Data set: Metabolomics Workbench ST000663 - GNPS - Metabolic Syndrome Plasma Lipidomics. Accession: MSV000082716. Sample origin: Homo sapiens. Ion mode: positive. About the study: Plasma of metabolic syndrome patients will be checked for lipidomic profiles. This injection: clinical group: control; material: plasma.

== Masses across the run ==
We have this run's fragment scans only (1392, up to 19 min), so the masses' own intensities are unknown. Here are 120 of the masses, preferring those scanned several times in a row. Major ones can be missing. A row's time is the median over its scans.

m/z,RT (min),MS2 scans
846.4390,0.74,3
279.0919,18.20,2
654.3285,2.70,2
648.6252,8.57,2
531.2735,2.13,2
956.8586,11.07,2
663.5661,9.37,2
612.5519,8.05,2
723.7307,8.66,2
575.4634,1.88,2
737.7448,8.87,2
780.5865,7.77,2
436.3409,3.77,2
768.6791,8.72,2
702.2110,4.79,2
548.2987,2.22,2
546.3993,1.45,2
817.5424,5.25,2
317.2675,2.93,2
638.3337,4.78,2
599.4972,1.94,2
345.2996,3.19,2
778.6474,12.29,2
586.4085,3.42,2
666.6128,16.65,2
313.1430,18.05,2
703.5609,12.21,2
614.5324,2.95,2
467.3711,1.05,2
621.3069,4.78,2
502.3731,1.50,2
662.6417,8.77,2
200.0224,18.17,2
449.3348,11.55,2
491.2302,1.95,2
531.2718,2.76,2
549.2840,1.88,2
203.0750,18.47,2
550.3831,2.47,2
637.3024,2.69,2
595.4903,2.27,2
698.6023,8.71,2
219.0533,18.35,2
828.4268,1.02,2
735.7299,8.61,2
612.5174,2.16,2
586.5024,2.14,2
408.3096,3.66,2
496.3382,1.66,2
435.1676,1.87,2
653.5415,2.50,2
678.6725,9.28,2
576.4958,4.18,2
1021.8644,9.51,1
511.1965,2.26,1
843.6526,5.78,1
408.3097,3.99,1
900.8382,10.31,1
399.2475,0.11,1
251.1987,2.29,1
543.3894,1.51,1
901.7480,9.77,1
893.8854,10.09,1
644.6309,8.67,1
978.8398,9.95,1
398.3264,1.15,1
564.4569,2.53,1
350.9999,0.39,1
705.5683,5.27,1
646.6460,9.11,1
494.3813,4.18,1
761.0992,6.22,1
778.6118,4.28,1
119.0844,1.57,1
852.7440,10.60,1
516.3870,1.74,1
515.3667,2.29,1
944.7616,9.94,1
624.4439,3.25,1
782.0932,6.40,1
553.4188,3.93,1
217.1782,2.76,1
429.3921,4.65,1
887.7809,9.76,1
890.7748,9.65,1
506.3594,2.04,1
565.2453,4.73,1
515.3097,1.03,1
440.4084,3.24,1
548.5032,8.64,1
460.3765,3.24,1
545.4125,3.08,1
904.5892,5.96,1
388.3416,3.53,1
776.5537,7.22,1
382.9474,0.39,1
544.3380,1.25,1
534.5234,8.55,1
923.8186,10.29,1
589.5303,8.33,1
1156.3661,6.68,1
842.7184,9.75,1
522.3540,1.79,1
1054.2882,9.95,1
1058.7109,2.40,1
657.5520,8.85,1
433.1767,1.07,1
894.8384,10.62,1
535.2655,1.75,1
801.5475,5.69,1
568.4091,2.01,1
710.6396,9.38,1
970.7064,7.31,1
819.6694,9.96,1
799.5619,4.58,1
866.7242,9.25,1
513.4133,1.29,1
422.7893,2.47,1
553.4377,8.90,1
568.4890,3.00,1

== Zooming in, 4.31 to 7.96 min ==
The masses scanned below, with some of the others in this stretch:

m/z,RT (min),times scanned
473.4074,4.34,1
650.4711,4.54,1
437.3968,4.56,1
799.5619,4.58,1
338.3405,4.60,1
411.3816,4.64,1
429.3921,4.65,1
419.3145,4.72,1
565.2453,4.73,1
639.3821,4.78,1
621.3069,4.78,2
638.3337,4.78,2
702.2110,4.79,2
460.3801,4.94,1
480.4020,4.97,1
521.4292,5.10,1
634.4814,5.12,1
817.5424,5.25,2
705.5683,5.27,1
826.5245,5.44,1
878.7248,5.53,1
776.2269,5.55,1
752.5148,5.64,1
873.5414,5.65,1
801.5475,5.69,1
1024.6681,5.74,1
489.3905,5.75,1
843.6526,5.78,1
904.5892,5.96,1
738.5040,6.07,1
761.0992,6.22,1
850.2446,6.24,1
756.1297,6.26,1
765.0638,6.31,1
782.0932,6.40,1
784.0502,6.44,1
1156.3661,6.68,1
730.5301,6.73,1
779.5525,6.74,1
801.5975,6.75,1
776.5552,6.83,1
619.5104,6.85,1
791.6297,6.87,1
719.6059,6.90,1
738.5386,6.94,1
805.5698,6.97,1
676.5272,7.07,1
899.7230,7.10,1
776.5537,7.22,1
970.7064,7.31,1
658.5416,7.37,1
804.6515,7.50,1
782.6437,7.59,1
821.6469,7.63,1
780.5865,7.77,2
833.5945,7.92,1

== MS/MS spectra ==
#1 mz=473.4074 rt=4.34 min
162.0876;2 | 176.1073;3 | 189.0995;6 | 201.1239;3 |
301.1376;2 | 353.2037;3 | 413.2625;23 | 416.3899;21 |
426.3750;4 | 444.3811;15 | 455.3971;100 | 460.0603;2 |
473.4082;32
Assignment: The ion is C30H53N2O2+. Confidence 0.98.
Peaks: 416.3899 = C28H50NO+ loss of C2H3NO; 444.3811 = C29H50NO2+ loss of CH3N; 455.3971 = C30H51N2O+ loss of H2O; 473.4082 = precursor

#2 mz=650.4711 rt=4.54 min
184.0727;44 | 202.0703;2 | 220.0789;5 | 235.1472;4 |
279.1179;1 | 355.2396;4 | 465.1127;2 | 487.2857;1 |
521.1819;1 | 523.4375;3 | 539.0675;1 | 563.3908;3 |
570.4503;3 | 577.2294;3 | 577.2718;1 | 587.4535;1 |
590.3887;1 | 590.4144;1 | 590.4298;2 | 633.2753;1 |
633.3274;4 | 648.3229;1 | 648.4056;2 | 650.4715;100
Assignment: Level 3: PC 26:0 | C34H68NO8P | [M+H]+. Only the total of carbons and double bonds is known.
Peaks: 184.0727 = C5H15NO4P+; 202.0703 = C8H12NO5+; 355.2396 = C20H36O3P+; 523.4375 = C32H59O5+; 570.4503 = C29H65NO7P+ loss of C5H4O; 650.4715 = precursor

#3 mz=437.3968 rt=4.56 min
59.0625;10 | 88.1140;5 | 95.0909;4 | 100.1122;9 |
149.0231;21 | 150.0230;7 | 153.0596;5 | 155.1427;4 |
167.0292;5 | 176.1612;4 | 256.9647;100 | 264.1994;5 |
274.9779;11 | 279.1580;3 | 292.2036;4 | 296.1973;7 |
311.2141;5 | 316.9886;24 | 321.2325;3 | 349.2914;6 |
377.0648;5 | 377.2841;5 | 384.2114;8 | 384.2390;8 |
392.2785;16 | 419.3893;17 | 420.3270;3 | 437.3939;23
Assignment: Tentative composition C28H53O3+. Another ion of the same compound would help confirm this.

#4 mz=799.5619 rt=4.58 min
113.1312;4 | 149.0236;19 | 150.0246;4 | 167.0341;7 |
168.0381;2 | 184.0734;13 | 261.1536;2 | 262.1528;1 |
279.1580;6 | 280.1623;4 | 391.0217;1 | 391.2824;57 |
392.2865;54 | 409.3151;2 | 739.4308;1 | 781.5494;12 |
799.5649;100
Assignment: Tentatively the lipid PC 36:4;O (C44H80NO9P, [M+H]+). What was isolated is the M+1 isotope of that ion. Confidence 0.62.

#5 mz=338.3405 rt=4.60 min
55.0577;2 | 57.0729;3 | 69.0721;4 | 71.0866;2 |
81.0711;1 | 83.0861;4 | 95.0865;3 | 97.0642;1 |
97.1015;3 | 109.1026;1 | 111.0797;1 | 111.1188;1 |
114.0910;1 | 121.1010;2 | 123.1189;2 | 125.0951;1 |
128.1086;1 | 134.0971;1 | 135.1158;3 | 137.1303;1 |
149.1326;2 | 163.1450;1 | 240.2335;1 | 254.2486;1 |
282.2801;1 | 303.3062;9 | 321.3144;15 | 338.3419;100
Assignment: The ion is C22H44NO+. Confidence 1.00. Likely class: Fatty Acyls.
Peaks: 71.0866 = C5H11+; 83.0861 = C6H11+; 95.0865 = C7H11+; 97.0642 = C6H9O+; 97.1015 = C7H13+; 111.0797 = C7H11O+; 114.0910 = C6H12NO+; 121.1010 = C9H13+; 125.0951 = C8H13O+; 135.1158 = C10H15+; 149.1326 = C11H17+; 240.2335 = C15H30NO+ loss of C7H14; 254.2486 = C16H32NO+ loss of C6H12; 282.2801 = C18H36NO+ loss of C4H8; 303.3062 = C22H39+ loss of H2O + NH3; 321.3144 = C22H41O+ loss of NH3; 338.3419 = precursor

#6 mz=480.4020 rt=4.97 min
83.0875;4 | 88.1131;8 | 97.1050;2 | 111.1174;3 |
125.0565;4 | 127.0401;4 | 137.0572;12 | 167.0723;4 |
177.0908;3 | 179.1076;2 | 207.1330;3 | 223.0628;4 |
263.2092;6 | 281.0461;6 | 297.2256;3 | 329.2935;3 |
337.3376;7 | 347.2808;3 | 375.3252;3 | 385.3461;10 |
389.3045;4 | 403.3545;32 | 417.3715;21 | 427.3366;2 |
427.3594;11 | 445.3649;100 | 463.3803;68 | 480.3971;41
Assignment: Likely formula C29H50O4 ([M+NH4]+, ion C29H54NO4+). Confidence 0.94.
Possible structures for C29H50O4 [M+NH4]+ (probability): 0.11 Alpha-Tocospiro A, CC(=O)C1(O)C(C)=C(C)C(=O)C12CCC(C)(CCCC(C)CCCC(C)CCCC(C)C)O2; 0.07 CC(=O)C12OC(C)(CCCC(C)CCCC(C)CCCC(C)C)CCC1(O)C(=O)C(C)=C2C; 0.82 not listed
Peaks: 385.3461 = C27H45O+; 403.3545 = C27H47O2+ loss of C2H7NO2; 417.3715 = C28H49O2+ loss of CH5NO2; 427.3594 = C29H47O2+ loss of 2 H2O + NH3; 445.3649 = C29H49O3+ loss of H2O + NH3; 463.3803 = C29H51O4+ loss of NH3

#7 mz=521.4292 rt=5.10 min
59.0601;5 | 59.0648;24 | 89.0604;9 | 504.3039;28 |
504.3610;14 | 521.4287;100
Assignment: By mass alone: 89.0604 C4H9O2+, 59.0601 C2H7N2+. Possible markers: 89.0604 (polyethylene glycol unit). No confident formula. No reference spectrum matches.

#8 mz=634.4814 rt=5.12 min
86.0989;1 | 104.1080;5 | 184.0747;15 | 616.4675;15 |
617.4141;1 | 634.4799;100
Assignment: Likely formula C34H68NO7P ([M+H]+, ion C34H69NO7P+). Confidence 0.97. Likely class: Glycerophospholipids.
Peaks: 104.1080 = C5H14NO+; 184.0747 = C12H10NO+; 616.4675 = C34H67NO6P+ loss of H2O; 634.4799 = precursor

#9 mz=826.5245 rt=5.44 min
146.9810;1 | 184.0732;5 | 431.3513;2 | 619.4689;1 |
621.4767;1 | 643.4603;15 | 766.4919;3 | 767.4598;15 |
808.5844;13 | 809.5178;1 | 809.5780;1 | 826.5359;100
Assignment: Likely formula C46H78NO8P ([M+Na]+, ion C46H78NNaO8P+). Confidence 0.97. Likely class: Glycerophospholipids.
Peaks: 146.9810 = C2H5NaO4P+; 766.4919 = C44H72NaO7P+•; 767.4598 = C43H69NaO8P+ loss of C3H9N; 826.5359 = precursor

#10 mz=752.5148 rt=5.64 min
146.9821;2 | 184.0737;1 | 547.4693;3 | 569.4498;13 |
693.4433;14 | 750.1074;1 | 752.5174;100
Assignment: Likely formula C40H76NO8P ([M+Na]+, ion C40H76NNaO8P+). Confidence 0.95. Likely class: Glycerophospholipids.
Peaks: 146.9821 = C2H5NaO4P+; 693.4433 = C37H67NaO8P+ loss of C3H9N; 752.5174 = precursor

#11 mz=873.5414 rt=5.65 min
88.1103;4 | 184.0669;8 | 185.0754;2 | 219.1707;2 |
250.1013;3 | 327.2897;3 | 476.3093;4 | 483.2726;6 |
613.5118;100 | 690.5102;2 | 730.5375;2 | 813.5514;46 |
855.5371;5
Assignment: [M+H]+ of PI 37:4, C46H81O13P. Confidence 0.94.
Peaks: 483.2726 = C22H44O9P+; 855.5371 = C46H80O12P+ loss of H2O

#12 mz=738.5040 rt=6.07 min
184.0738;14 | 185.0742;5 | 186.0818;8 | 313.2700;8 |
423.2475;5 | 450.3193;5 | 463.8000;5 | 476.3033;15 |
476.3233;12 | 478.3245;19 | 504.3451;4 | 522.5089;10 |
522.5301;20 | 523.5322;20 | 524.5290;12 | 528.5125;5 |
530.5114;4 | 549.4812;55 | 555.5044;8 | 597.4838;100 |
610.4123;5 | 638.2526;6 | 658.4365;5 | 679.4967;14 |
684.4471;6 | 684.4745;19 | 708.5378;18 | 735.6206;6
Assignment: Tentative composition C41H73NO8P+.

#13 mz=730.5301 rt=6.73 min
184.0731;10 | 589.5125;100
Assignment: Tentative composition C40H77NO8P+. Confidence 0.82.
Peaks: 184.0731 = C5H15NO4P+

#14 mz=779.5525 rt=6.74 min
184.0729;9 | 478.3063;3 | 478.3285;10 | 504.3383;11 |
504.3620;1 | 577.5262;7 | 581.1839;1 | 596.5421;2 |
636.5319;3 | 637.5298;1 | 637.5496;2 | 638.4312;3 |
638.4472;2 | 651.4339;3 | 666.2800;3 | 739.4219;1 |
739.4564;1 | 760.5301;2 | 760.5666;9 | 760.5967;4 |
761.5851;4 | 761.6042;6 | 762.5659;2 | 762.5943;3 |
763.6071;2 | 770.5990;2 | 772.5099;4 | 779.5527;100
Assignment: Tentative composition C40H80N2O10P+.

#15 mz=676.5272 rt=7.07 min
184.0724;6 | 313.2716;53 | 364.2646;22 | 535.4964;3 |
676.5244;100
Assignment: The ion is C37H75NO7P+. A better scan would help confirm this.

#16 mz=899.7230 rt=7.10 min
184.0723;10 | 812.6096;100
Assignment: Tentative composition C51H100N2O8P+. A better scan would help confirm this.

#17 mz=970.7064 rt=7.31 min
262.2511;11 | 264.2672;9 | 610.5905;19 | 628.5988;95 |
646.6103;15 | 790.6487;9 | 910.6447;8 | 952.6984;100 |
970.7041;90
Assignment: Precursor loses H2O to 952.6984, C12H20O10 to 646.6103. No confident formula. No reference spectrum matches.

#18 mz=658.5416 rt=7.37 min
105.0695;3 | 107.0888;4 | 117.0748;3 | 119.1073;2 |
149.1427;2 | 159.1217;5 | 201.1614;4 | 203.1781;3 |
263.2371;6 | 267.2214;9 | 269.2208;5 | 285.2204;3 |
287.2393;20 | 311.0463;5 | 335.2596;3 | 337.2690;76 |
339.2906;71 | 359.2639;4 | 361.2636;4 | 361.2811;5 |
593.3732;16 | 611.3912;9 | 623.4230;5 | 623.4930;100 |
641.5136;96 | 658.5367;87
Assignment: The ion is C41H72NO5+.

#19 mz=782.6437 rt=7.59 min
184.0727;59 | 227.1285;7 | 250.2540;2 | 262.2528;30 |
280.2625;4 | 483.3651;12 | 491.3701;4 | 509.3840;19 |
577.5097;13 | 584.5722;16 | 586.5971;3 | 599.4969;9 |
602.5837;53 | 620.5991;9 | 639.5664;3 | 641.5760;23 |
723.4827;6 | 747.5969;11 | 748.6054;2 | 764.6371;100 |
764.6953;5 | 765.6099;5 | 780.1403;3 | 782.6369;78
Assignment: Precursor loses H2O to 764.6371, C6H12O6 to 602.5837. No confident formula. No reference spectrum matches.

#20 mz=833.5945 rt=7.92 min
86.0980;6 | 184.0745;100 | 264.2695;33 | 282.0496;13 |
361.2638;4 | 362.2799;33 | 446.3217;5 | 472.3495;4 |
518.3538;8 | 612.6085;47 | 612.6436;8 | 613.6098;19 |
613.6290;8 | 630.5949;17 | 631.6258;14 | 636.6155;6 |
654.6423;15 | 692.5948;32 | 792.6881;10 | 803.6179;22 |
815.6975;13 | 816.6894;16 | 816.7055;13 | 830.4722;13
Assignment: Tentative composition C44H86N2O10P+. Confidence 0.56.
Peaks: 264.2695 = C18H34N+; 362.2799 = C19H41NO3P+; 612.6085 = C42H78NO+; 612.6436 = C43H82N+; 613.6290 = C43H81O+; 630.5949 = C38H81NO3P+; 654.6423 = C41H84NO4+ loss of C3H2NO6P; 692.5948 = C39H83NO6P+ loss of C5H3NO4

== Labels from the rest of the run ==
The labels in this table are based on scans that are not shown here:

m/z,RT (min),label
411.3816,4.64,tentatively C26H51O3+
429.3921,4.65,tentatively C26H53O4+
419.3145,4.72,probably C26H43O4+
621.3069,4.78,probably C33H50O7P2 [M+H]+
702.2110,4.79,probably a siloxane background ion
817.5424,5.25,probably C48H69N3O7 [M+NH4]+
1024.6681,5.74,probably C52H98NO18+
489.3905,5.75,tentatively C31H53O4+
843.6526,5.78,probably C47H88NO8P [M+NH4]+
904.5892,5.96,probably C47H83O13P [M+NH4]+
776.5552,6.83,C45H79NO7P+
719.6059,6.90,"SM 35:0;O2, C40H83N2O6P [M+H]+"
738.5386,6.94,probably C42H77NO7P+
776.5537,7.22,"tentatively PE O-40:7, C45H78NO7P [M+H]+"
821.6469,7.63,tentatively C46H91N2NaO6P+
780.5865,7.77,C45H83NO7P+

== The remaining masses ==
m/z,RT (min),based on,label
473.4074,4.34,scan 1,C30H53N2O2+
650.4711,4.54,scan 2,"PC 26:0, C34H68NO8P [M+H]+"
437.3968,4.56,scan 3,tentatively C28H53O3+
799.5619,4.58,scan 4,perhaps an isotope peak of C44H81NO9P+
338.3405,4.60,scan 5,C22H44NO+
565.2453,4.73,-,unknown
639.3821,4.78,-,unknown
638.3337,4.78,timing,probably [M+NH4]+ of the molecule that gives 621.3069 (C33H50O7P2)
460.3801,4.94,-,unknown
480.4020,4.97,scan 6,probably C29H50O4 [M+NH4]+
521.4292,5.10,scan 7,unknown
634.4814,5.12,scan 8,probably C34H68NO7P [M+H]+
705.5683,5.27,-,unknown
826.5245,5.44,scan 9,probably C46H78NO8P [M+Na]+
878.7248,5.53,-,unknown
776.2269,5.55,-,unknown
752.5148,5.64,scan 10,probably C40H76NO8P [M+Na]+
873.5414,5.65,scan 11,"PI 37:4, C46H81O13P [M+H]+"
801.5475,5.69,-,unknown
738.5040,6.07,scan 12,tentatively C41H73NO8P+
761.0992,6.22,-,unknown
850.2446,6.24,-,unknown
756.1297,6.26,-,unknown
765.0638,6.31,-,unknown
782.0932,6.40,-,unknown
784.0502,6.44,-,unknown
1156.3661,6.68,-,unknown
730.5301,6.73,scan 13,tentatively C40H77NO8P+
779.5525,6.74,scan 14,tentatively C40H80N2O10P+
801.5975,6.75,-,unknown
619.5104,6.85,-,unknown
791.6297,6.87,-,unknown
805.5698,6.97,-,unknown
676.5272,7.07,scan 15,probably C37H75NO7P+
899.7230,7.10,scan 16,tentatively C51H100N2O8P+
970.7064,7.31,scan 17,unknown
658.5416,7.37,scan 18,probably C41H72NO5+
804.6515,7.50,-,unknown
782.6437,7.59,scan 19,unknown
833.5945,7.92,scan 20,tentatively C44H86N2O10P+

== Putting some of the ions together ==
- At 4.78 min, 2 masses probably come from one molecule, C33H50O7P2: 621.3069 [M+H]+ and 638.3337 [M+NH4]+.